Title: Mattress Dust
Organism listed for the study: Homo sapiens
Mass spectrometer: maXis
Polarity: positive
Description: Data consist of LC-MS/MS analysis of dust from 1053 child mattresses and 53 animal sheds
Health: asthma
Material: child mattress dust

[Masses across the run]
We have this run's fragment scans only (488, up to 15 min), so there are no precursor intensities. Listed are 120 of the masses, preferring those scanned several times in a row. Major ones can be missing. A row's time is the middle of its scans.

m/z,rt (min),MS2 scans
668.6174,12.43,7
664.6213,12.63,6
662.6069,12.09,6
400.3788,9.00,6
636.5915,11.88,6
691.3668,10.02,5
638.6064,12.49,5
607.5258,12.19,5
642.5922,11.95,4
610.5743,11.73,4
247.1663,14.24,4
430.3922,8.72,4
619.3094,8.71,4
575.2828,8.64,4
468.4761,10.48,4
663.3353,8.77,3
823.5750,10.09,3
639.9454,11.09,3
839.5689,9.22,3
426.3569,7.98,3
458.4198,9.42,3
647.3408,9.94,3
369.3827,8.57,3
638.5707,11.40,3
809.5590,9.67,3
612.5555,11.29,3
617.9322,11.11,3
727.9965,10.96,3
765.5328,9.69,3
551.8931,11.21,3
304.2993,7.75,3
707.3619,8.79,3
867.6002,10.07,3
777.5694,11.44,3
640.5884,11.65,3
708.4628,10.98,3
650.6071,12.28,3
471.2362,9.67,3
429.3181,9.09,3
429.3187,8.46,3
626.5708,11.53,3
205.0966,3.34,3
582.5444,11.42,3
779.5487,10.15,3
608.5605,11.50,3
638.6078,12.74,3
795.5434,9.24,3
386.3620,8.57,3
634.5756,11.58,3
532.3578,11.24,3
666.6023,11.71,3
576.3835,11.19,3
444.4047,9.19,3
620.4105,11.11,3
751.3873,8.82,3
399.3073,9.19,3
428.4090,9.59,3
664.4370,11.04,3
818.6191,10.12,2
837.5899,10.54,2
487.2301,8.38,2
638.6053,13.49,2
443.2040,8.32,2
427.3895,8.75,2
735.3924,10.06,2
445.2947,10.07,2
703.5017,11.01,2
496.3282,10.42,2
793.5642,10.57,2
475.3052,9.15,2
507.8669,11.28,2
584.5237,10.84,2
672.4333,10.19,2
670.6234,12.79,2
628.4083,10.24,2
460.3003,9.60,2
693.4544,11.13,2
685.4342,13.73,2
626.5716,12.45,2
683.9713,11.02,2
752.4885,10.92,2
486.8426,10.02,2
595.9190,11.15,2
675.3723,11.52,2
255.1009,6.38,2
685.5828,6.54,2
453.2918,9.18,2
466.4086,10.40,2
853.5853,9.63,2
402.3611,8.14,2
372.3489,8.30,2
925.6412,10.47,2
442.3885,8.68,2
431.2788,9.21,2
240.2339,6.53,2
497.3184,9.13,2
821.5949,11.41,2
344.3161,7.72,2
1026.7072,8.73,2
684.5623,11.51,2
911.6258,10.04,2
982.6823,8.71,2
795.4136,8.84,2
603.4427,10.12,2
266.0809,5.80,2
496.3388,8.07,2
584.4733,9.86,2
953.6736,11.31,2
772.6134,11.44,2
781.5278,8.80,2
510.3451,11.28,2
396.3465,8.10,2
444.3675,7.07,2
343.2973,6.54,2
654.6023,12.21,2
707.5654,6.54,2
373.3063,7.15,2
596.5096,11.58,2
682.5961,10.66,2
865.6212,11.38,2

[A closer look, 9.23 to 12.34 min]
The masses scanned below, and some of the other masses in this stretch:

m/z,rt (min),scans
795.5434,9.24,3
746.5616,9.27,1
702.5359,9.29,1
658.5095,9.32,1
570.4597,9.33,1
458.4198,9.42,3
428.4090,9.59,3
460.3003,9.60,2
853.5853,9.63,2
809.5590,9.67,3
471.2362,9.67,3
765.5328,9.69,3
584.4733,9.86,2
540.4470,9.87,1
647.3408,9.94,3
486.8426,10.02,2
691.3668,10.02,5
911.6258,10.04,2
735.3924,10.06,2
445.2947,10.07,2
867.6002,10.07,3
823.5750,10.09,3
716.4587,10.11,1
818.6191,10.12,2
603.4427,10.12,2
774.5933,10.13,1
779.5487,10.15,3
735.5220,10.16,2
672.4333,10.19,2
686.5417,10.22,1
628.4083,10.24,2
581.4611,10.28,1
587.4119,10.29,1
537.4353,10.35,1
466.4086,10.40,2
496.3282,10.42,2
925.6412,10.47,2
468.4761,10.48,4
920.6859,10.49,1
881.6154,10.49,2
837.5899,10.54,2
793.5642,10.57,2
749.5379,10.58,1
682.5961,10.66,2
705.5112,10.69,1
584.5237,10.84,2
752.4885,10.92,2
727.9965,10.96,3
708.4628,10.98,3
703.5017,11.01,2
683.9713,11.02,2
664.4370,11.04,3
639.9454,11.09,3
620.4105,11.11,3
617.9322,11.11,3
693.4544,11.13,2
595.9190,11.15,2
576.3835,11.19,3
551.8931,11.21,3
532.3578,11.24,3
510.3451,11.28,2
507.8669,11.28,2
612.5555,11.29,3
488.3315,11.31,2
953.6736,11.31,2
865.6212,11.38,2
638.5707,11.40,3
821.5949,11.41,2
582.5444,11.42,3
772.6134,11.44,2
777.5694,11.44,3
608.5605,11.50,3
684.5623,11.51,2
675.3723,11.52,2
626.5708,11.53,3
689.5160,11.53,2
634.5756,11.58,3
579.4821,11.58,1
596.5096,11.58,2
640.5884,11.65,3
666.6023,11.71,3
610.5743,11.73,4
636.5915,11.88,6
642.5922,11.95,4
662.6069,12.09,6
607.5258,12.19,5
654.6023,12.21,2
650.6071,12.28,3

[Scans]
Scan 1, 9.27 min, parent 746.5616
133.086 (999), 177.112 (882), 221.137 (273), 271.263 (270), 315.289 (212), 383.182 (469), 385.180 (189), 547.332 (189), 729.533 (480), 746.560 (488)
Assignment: Ion formula probably C37H80NO13+.
Fragment ions:
- 746.560 C37H80NO13+ (precursor)
- 729.533 C37H77O13+ loss of NH3
- 547.332 C24H51O13+ loss of C13H29N
- 315.289 C19H39O3+
- 271.263 C17H35O2+
- 221.137 C10H21O5+
- 177.112 C8H17O4+
- 133.086 C6H13O3+
Structure candidates for C37H76O13 [M+NH4]+, most likely first:
- CCCCCCCCCCCCCOCCOCCOCCOCCOCCOCCOCCOCCOCCOCCOCCOCCO (34%)
- CC(C)CCCCCCCCCCOCCOCCOCCOCCOCCOCCOCCOCCOCCOCCOCCOCCO (8%)
- none of these (58%)

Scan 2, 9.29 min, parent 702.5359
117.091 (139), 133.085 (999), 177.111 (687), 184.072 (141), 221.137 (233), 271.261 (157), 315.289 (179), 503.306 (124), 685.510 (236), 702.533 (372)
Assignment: Likely formula C35H72O12 ([M+NH4]+, ion C35H76NO12+). Class: Organooxygen compounds.
Fragment ions:
- 702.533 C35H76NO12+ (precursor)
- 685.510 C35H73O12+ loss of NH3
- 503.306 C22H47O12+ loss of C13H29N
- 315.289 C19H39O3+
- 271.261 C17H35O2+
- 221.137 C10H21O5+
- 177.111 C8H17O4+
- 133.085 C6H13O3+
- 117.091 C6H13O2+
Structure candidates for C35H72O12 [M+NH4]+, most likely first:
- CCCCCCCCCCCCCOCCOCCOCCOCCOCCOCCOCCOCCOCCOCCOCCO (32%)
- CC(C)CCCCCCCCCCOCCOCCOCCOCCOCCOCCOCCOCCOCCOCCOCCO (4%)
- none of these (64%)

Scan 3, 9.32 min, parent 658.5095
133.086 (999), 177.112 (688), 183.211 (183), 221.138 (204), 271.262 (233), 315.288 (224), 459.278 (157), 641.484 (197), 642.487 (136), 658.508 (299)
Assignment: Tentatively C13-Alcohol-10-ethoxylate, CCCCCCCCCCCCCOCCOCCOCCOCCOCCOCCOCCOCCOCCOCCO or a related isomer (C33H68O11, [M+NH4]+). Class: Organooxygen compounds.
Fragment ions:
- 658.508 C33H72NO11+ (precursor)
- 641.484 C33H69O11+ loss of NH3
- 459.278 C20H43O11+ loss of C13H29N
- 315.288 C19H39O3+
- 271.262 C17H35O2+
- 221.138 C10H21O5+
- 183.211 C13H27+
- 177.112 C8H17O4+
- 133.086 C6H13O3+
Structure candidates for C33H68O11 [M+NH4]+, most likely first:
- C13-Alcohol-10-ethoxylate, CCCCCCCCCCCCCOCCOCCOCCOCCOCCOCCOCCOCCOCCOCCO (41%)
- CC(C)CCCCCCCCCCOCCOCCOCCOCCOCCOCCOCCOCCOCCOCCO (4%)
- none of these (55%)

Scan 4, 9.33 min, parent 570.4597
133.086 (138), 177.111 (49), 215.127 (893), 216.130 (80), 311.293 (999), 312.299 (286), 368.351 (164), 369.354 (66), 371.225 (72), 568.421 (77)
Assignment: Likely formula C29H60O9 ([M+NH4]+, ion C29H64NO9+). Class: Organooxygen compounds. A better scan would help confirm this.
Fragment ions:
- 371.225 C16H35O9+ loss of C13H29N
- 311.293 C20H39O2+
- 215.127 C11H19O4+
- 177.111 C8H17O4+
- 133.086 C6H13O3+
Structure candidates for C29H60O9 [M+NH4]+, most likely first:
- CCCCCCCCCCCCCOCCOCCOCCOCCOCCOCCOCCOCCO (25%)
- CC(C)CCCCCCCCCCOCCOCCOCCOCCOCCOCCOCCOCCO (9%)
- none of these (66%)

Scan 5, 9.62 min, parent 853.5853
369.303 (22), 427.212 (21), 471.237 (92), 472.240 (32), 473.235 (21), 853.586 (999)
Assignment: Composition C42H86NaO15+; not identified further. Another ion of the same compound would help confirm this.

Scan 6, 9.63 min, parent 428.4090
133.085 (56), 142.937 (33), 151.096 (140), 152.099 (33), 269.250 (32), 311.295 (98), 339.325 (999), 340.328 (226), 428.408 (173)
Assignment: Likely formula C26H54NO3 ([M]+, ion C26H54NO3+).
Fragment ions:
- 428.408 C26H54NO3+ (precursor)
- 339.325 C22H43O2+ loss of C4H11NO
- 311.295 C20H39O2+ loss of C6H15NO
Structure candidates for C26H54NO3 [M]+, most likely first:
- CCCCCCCCCCCCCCCCCCCC(=O)OCC[N+](C)(C)CCO (in silico) (17%)
- none of these (83%)

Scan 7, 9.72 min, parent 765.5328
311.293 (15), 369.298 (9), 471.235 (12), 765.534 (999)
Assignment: Likely formula C38H78O13 ([M+Na]+, ion C38H78NaO13+). Another ion of the same compound would help confirm this.
Fragment ions:
- 765.534 C38H78NaO13+ (precursor)
- 311.293 C20H39O2+

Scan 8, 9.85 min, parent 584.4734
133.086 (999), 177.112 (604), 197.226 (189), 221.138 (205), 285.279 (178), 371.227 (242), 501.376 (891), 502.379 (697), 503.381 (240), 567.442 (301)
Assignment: Tentatively CCCCCCCCCCCCCCOCCOCCOCCOCCOCCOCCOCCOCCO or a related isomer (C30H62O9, [M+NH4]+). Class: Organooxygen compounds.
Fragment ions:
- 567.442 C30H63O9+ loss of NH3
- 371.227 C16H35O9+
- 285.279 C18H37O2+
- 221.138 C10H21O5+
- 197.226 C14H29+
- 177.112 C8H17O4+
- 133.086 C6H13O3+
Structure candidates for C30H62O9 [M+NH4]+, most likely first:
- CCCCCCCCCCCCCCOCCOCCOCCOCCOCCOCCOCCOCCO (41%)
- none of these (59%)

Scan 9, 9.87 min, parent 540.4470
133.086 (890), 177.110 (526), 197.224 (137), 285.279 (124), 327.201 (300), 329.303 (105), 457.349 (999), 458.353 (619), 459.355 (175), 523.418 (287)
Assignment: Likely formula C28H58O8 ([M+NH4]+, ion C28H62NO8+). Class: Organooxygen compounds.
Fragment ions:
- 523.418 C28H59O8+ loss of NH3
- 327.201 C14H31O8+
- 285.279 C18H37O2+
- 197.224 C14H29+
Structure candidates for C28H58O8 [M+NH4]+, most likely first:
- CCCCCCCCCCCCCCOCCOCCOCCOCCOCCOCCOCCO (49%)
- none of these (51%)

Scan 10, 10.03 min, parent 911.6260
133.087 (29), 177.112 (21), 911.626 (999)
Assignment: Likely formula C45H92O16 ([M+Na]+, ion C45H92NaO16+). Another ion of the same compound would help confirm this.
Fragment ions:
- 911.626 C45H92NaO16+ (precursor)
- 177.112 C8H17O4+
- 133.087 C6H13O3+

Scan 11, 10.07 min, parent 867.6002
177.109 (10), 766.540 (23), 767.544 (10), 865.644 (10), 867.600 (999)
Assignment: Tentatively CCCCCCCCCCCCCCCOCCOCCOCCOCCOCCOCCOCCOCCOCCOCCOCCOCCOCCOCCO or a related isomer (C43H88O15, [M+Na]+). A better scan would help confirm this.

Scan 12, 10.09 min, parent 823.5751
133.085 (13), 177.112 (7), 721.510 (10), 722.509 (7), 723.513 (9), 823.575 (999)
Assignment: Likely formula C41H84O14 ([M+Na]+, ion C41H84NaO14+). Class: Organooxygen compounds. Another ion of the same compound would help confirm this.
Fragment ions:
- 823.575 C41H84NaO14+ (precursor)
- 177.112 C8H17O4+
- 133.085 C6H13O3+

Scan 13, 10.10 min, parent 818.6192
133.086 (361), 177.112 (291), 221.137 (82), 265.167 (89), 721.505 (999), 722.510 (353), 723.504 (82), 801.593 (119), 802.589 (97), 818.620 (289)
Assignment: Elutes with scan 12, and together they fit one molecule, C41H84O14, as [M+Na]+ there and [M+NH4]+ here. That would make the ion C41H88NO14+.
Fragment ions:
- 818.620 C41H88NO14+ (precursor)
- 802.589 C40H84NO14+ loss of CH4
- 801.593 C41H85O14+ loss of NH3
- 221.137 C10H21O5+
- 177.112 C8H17O4+
- 133.086 C6H13O3+
Structure candidates for C41H84O14 [M+NH4]+, most likely first:
- CCCCCCCCCCCCCCCOCCOCCOCCOCCOCCOCCOCCOCCOCCOCCOCCOCCOCCO (31%)
- none of these (69%)

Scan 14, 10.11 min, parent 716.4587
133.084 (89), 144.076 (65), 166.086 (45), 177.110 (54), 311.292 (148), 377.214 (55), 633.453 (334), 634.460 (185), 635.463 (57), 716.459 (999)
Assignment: Ion formula probably C34H70NO12S+. A better scan would help confirm this.
Fragment ions:
- 716.459 C34H70NO12S+ (precursor)
- 634.460 C33H64NO10+
- 633.453 C34H65O10+
- 311.292 C20H39O2+
- 177.110 C8H17O4+
- 166.086 C9H12NO2+
- 133.084 C6H13O3+

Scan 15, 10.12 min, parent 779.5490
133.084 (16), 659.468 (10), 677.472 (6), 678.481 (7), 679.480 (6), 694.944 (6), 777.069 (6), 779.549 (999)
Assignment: Tentatively CCCCCCCCCCCCCCCOCCOCCOCCOCCOCCOCCOCCOCCOCCOCCOCCOCCO or a related isomer (C39H80O13, [M+Na]+). Class: Organooxygen compounds. Another ion of the same compound would help confirm this.
Fragment ions:
- 779.549 C39H80NaO13+ (precursor)
- 133.084 C6H13O3+

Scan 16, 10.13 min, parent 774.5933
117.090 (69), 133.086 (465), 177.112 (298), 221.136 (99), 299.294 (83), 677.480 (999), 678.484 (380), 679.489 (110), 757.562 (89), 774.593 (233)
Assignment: Appears at about the same time as scan 15, and the two masses fit one molecule, C39H80O13, as [M+Na]+ there and [M+NH4]+ here. That would make the ion C39H84NO13+.
Fragment ions:
- 774.593 C39H84NO13+ (precursor)
- 757.562 C39H81O13+ loss of NH3
- 299.294 C19H39O2+
- 221.136 C10H21O5+
- 177.112 C8H17O4+
- 133.086 C6H13O3+
- 117.090 C6H13O2+

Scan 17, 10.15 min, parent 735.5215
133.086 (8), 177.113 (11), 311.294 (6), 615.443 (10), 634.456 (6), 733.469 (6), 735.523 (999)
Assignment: Likely formula C37H76O12 ([M+Na]+, ion C37H76NaO12+). Class: Organooxygen compounds. Another ion of the same compound would help confirm this.
Fragment ions:
- 735.523 C37H76NaO12+ (precursor)
- 311.294 C20H39O2+
- 177.113 C8H17O4+
- 133.086 C6H13O3+

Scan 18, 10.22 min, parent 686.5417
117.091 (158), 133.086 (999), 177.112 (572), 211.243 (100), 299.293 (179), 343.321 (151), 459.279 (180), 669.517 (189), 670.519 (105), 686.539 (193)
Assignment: Likely formula C35H72O11 ([M+NH4]+, ion C35H76NO11+). A better scan would help confirm this.
Fragment ions:
- 686.539 C35H76NO11+ (precursor)
- 669.517 C35H73O11+ loss of NH3
- 459.279 C20H43O11+
- 343.321 C21H43O3+
- 299.293 C19H39O2+
- 211.243 C15H31+
- 177.112 C8H17O4+
- 133.086 C6H13O3+
- 117.091 C6H13O2+
Structure candidates for C35H72O11 [M+NH4]+, most likely first:
- CCCCCCCCCCCCCCCOCCOCCOCCOCCOCCOCCOCCOCCOCCOCCO (33%)
- none of these (67%)

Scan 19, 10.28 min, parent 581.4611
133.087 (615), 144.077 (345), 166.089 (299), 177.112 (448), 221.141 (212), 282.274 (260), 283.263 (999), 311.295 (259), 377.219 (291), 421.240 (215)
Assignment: Ion formula probably C31H65O9+.
Fragment ions:
- 311.295 C20H39O2+
- 283.263 C18H35O2+
Structure candidates for C31H64O9 [M+H]+, most likely first:
- CCCCCCCCCCCCCCCOCCOCCOCCOCCOCCOCCOCCOCCO (49%)
- none of these (51%)

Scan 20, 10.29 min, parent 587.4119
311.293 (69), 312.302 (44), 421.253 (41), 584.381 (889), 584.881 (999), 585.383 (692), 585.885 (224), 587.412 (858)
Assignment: Composition C30H60NaO9+; not identified further. Another ion of the same compound would help confirm this. Some main peaks are unassigned, so the spectrum may be mixed.

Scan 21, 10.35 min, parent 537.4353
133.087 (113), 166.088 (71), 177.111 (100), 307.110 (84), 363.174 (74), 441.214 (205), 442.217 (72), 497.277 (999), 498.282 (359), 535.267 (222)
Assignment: Ion formula probably C29H61O8+. A better scan would help confirm this. Some main peaks are unassigned, so the spectrum may be mixed.

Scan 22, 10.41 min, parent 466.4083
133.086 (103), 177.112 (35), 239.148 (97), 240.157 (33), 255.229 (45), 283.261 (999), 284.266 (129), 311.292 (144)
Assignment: Composition C25H56NO6+; not identified further. A better scan would help confirm this. Some main peaks are unassigned, so the spectrum may be mixed.

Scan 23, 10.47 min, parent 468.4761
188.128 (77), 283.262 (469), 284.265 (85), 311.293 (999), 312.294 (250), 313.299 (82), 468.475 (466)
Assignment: Likely formula C30H62NO2 ([M]+, ion C30H62NO2+). A better scan would help confirm this.
Fragment ions:
- 468.475 C30H62NO2+ (precursor)
- 311.293 C20H39O2+ loss of C10H23N
- 283.262 C18H35O2+ loss of C12H27N
Structure candidates for C30H62NO2 [M]+, most likely first:
- CCCCCCCCCCCCCCCC(=O)OCC[N+](C)(C)CCCCCCCCCC (in silico) (8%)
- tributyl(2-hexadecanoyloxyethyl)azanium, CCCCCCCCCCCCCCCC(=O)OCC[N+](CCCC)(CCCC)CCCC (8%)
- none of these (84%)

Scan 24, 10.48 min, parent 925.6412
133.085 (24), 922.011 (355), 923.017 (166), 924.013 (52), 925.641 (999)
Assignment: Ion formula probably C46H94NaO16+. Another ion of the same compound would help confirm this.

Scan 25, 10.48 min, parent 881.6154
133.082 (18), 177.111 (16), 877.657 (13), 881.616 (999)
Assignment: Composition C44H90NaO15+; not identified further. Another ion of the same compound would help confirm this.

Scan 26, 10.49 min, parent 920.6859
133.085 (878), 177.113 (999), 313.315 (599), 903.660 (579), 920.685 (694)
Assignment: Tentatively CCCCCCCCCCCCCCCCOCCOCCOCCOCCOCCOCCOCCOCCOCCOCCOCCOCCOCCOCCOCCO or a related isomer (C46H94O16, [M+NH4]+). Class: Organooxygen compounds.
Fragment ions:
- 920.685 C46H98NO16+ (precursor)
- 903.660 C46H95O16+ loss of NH3
- 177.113 C8H17O4+
- 133.085 C6H13O3+
Structure candidates for C46H94O16 [M+NH4]+, most likely first:
- CCCCCCCCCCCCCCCCOCCOCCOCCOCCOCCOCCOCCOCCOCCOCCOCCOCCOCCOCCOCCO (24%)
- none of these (76%)

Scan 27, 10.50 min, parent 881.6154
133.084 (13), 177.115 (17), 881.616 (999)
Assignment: Ion formula probably C44H90NaO15+. Another ion of the same compound would help confirm this.

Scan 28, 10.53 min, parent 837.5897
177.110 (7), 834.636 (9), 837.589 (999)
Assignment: Ion formula probably C42H86NaO14+. Another ion of the same compound would help confirm this.

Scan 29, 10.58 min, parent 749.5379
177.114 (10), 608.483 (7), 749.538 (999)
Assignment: Composition C38H78NaO12+; not identified further. Another ion of the same compound would help confirm this.

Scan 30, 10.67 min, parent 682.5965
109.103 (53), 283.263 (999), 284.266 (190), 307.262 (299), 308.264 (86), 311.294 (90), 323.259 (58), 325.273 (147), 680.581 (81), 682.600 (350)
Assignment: Ion formula probably C41H80NO6+.
Fragment ions:
- 682.600 C41H80NO6+ (precursor)
- 325.273 C20H37O3+
- 323.259 C20H35O3+
- 311.294 C20H39O2+
- 307.262 C20H35O2+
- 283.263 C18H35O2+

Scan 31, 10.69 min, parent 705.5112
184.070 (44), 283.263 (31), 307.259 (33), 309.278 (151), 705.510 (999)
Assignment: Likely formula C36H74O11 ([M+Na]+, ion C36H74NaO11+). Another ion of the same compound would help confirm this.
Fragment ions:
- 705.510 C36H74NaO11+ (precursor)
- 307.259 C18H36NaO2+
- 283.263 C18H35O2+

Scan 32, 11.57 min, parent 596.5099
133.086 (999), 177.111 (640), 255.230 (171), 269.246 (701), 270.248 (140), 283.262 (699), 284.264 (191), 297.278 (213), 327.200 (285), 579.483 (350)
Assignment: Likely formula C32H66O8 ([M+NH4]+, ion C32H70NO8+).
Fragment ions:
- 579.483 C32H67O8+ loss of NH3
- 327.200 C14H31O8+
- 297.278 C19H37O2+
- 283.262 C18H35O2+
- 269.246 C17H33O2+
- 255.230 C16H31O2+
Structure candidates for C32H66O8 [M+NH4]+, most likely first:
- CCCCCCCCCCCCCCCCCCOCCOCCOCCOCCOCCOCCOCCO (52%)
- none of these (48%)

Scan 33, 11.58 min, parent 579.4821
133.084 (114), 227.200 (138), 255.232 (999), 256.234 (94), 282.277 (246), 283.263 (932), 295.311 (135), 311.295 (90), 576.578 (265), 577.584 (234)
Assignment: Comes out with scan 32, and together they fit one molecule, C32H66O8, as [M+NH4]+ there and [M+H]+ here. That would make the ion C32H67O8+.
Fragment ions:
- 311.295 C20H39O2+
- 283.263 C18H35O2+
- 255.232 C16H31O2+
- 227.200 C14H27O2+

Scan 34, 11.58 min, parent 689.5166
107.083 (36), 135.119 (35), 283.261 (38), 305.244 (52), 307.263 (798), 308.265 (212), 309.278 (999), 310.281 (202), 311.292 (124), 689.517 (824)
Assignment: Likely formula C36H74O10 ([M+Na]+, ion C36H74NaO10+). Class: Organooxygen compounds. Another ion of the same compound would help confirm this.
Fragment ions:
- 689.517 C36H74NaO10+ (precursor)
- 311.292 C20H39O2+

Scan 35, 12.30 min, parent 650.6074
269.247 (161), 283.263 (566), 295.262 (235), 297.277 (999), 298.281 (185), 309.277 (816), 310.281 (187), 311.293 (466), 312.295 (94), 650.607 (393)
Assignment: Composition C41H80NO4+; not identified further. Another ion of the same compound would help confirm this.
Fragment ions:
- 650.607 C41H80NO4+ (precursor)
- 311.293 C20H39O2+
- 309.277 C20H37O2+
- 297.277 C19H37O2+
- 295.262 C19H35O2+
- 283.263 C18H35O2+
- 269.247 C17H33O2+

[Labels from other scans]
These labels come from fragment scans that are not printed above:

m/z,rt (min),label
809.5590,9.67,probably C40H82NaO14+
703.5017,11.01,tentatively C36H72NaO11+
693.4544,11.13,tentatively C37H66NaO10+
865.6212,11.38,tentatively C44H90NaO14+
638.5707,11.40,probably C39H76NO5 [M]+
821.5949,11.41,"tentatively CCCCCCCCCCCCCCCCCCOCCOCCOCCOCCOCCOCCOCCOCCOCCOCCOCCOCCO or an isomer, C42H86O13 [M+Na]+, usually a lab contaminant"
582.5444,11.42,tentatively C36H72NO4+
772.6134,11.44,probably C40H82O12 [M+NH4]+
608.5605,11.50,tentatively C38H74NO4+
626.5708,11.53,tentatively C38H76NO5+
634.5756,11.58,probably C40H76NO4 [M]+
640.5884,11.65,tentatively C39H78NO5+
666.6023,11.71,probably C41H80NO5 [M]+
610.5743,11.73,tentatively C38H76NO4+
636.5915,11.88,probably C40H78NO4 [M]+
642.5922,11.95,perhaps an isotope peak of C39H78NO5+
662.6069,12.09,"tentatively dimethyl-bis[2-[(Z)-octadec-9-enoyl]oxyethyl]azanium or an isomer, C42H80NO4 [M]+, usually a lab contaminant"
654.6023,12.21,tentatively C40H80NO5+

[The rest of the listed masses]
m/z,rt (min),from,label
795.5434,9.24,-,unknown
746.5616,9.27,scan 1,tentatively C37H80NO13+
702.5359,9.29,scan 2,probably C35H72O12 [M+NH4]+
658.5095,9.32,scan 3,"tentatively C13-Alcohol-10-ethoxylate or an isomer, C33H68O11 [M+NH4]+, usually a lab contaminant"
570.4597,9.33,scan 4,probably C29H60O9 [M+NH4]+
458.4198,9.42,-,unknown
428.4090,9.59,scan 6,probably C26H54NO3 [M]+
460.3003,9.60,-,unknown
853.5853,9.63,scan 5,probably C42H86NaO15+
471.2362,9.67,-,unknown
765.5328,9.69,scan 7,probably C38H78O13 [M+Na]+
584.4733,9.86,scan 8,"tentatively CCCCCCCCCCCCCCOCCOCCOCCOCCOCCOCCOCCOCCO or an isomer, C30H62O9 [M+NH4]+, usually a lab contaminant"
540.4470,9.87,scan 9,probably C28H58O8 [M+NH4]+
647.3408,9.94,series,"probably an ethoxylated polymer, one of a series 44.026 Da apart in neutral mass"
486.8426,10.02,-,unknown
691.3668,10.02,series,"probably an ethoxylated polymer, one of a series 44.026 Da apart in neutral mass"
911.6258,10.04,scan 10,probably C45H92O16 [M+Na]+
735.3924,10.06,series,"probably an ethoxylated polymer, one of a series 44.026 Da apart in neutral mass"
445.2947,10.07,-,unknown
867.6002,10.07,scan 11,"tentatively CCCCCCCCCCCCCCCOCCOCCOCCOCCOCCOCCOCCOCCOCCOCCOCCOCCOCCOCCO or an isomer, C43H88O15 [M+Na]+, usually a lab contaminant"
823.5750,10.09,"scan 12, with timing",probably [M+Na]+ of the molecule that gives 818.6191 (C41H84O14)
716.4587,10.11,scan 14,tentatively C34H70NO12S+
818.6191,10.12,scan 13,probably C41H84O14 [M+NH4]+
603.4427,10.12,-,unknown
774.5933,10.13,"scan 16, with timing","probably [M+NH4]+ of the molecule that gives 779.5487 (C39H80O13), usually a lab contaminant"
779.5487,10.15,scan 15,"tentatively CCCCCCCCCCCCCCCOCCOCCOCCOCCOCCOCCOCCOCCOCCOCCOCCOCCO or an isomer, C39H80O13 [M+Na]+, usually a lab contaminant"
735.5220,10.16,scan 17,probably C37H76O12 [M+Na]+
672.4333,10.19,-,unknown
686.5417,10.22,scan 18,probably C35H72O11 [M+NH4]+
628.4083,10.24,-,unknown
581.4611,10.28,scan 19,tentatively C31H65O9+
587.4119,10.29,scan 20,probably C30H60NaO9+ (the spectrum may be mixed)
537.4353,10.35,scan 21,tentatively C29H61O8+ (the spectrum may be mixed)
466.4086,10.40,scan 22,probably C25H56NO6+ (the spectrum may be mixed)
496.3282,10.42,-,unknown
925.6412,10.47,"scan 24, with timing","probably [M+Na]+ of the molecule that gives 920.6859 (C46H94O16), usually a lab contaminant"
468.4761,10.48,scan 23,probably C30H62NO2 [M]+
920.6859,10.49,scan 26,"tentatively CCCCCCCCCCCCCCCCOCCOCCOCCOCCOCCOCCOCCOCCOCCOCCOCCOCCOCCOCCOCCO or an isomer, C46H94O16 [M+NH4]+, usually a lab contaminant"
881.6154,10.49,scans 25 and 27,probably C44H90NaO15+
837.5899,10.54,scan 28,tentatively C42H86NaO14+
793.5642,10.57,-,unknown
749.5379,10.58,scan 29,probably C38H78NaO12+
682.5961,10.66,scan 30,tentatively C41H80NO6+
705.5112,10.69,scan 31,probably C36H74O11 [M+Na]+
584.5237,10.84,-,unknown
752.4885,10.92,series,"probably an ethoxylated polymer, one of a series 44.026 Da apart in neutral mass"
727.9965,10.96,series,"probably an ethoxylated polymer, one of a series 44.026 Da apart in neutral mass"
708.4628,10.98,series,"probably an ethoxylated polymer, one of a series 44.026 Da apart in neutral mass"
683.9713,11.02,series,"probably an ethoxylated polymer, one of a series 44.026 Da apart in neutral mass"
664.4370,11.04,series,"probably an ethoxylated polymer, one of a series 44.026 Da apart in neutral mass"
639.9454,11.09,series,"probably an ethoxylated polymer, one of a series 44.026 Da apart in neutral mass"
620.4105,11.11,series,"probably an ethoxylated polymer, one of a series 44.026 Da apart in neutral mass"
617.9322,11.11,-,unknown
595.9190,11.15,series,"probably an ethoxylated polymer, one of a series 44.026 Da apart in neutral mass"
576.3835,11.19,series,"probably an ethoxylated polymer, one of a series 44.026 Da apart in neutral mass"
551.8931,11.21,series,"probably an ethoxylated polymer, one of a series 44.026 Da apart in neutral mass"
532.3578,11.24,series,"probably an ethoxylated polymer, one of a series 44.026 Da apart in neutral mass"
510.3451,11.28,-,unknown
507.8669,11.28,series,"probably an ethoxylated polymer, one of a series 44.026 Da apart in neutral mass"
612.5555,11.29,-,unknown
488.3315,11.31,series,"probably an ethoxylated polymer, one of a series 44.026 Da apart in neutral mass"
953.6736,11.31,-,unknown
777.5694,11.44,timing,probably [M+Na]+ of the molecule that gives 772.6134 (C40H82O12)
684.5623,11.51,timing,probably [M+NH4]+ of the molecule that gives 689.5160 (C36H74O10)
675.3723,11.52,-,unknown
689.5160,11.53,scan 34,probably C36H74O10 [M+Na]+
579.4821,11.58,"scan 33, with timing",probably [M+H]+ of the molecule that gives 596.5096 (C32H66O8)
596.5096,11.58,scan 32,probably C32H66O8 [M+NH4]+
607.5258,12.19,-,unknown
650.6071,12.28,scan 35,probably C41H80NO4+

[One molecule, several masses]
- At 10.12 min, 2 masses probably come from one molecule, C41H84O14: 818.6191 [M+NH4]+ and 823.5750 [M+Na]+.
- At 10.15 min, 2 masses probably come from one molecule, tentatively CCCCCCCCCCCCCCCOCCOCCOCCOCCOCCOCCOCCOCCOCCOCCOCCOCCO or an isomer (C39H80O13), usually a lab contaminant: 779.5487 [M+Na]+ and 774.5933 [M+NH4]+.
- At 10.49 min, 2 masses probably come from one molecule, tentatively CCCCCCCCCCCCCCCCOCCOCCOCCOCCOCCOCCOCCOCCOCCOCCOCCOCCOCCOCCOCCO or an isomer (C46H94O16), usually a lab contaminant: 920.6859 [M+NH4]+ and 925.6412 [M+Na]+.
- At 11.44 min, 2 masses probably come from one molecule, C40H82O12: 772.6134 [M+NH4]+ and 777.5694 [M+Na]+.
- At 11.53 min, 2 masses probably come from one molecule, C36H74O10: 689.5160 [M+Na]+ and 684.5623 [M+NH4]+.
- At 11.58 min, 2 masses probably come from one molecule, C32H66O8: 596.5096 [M+NH4]+ and 579.4821 [M+H]+.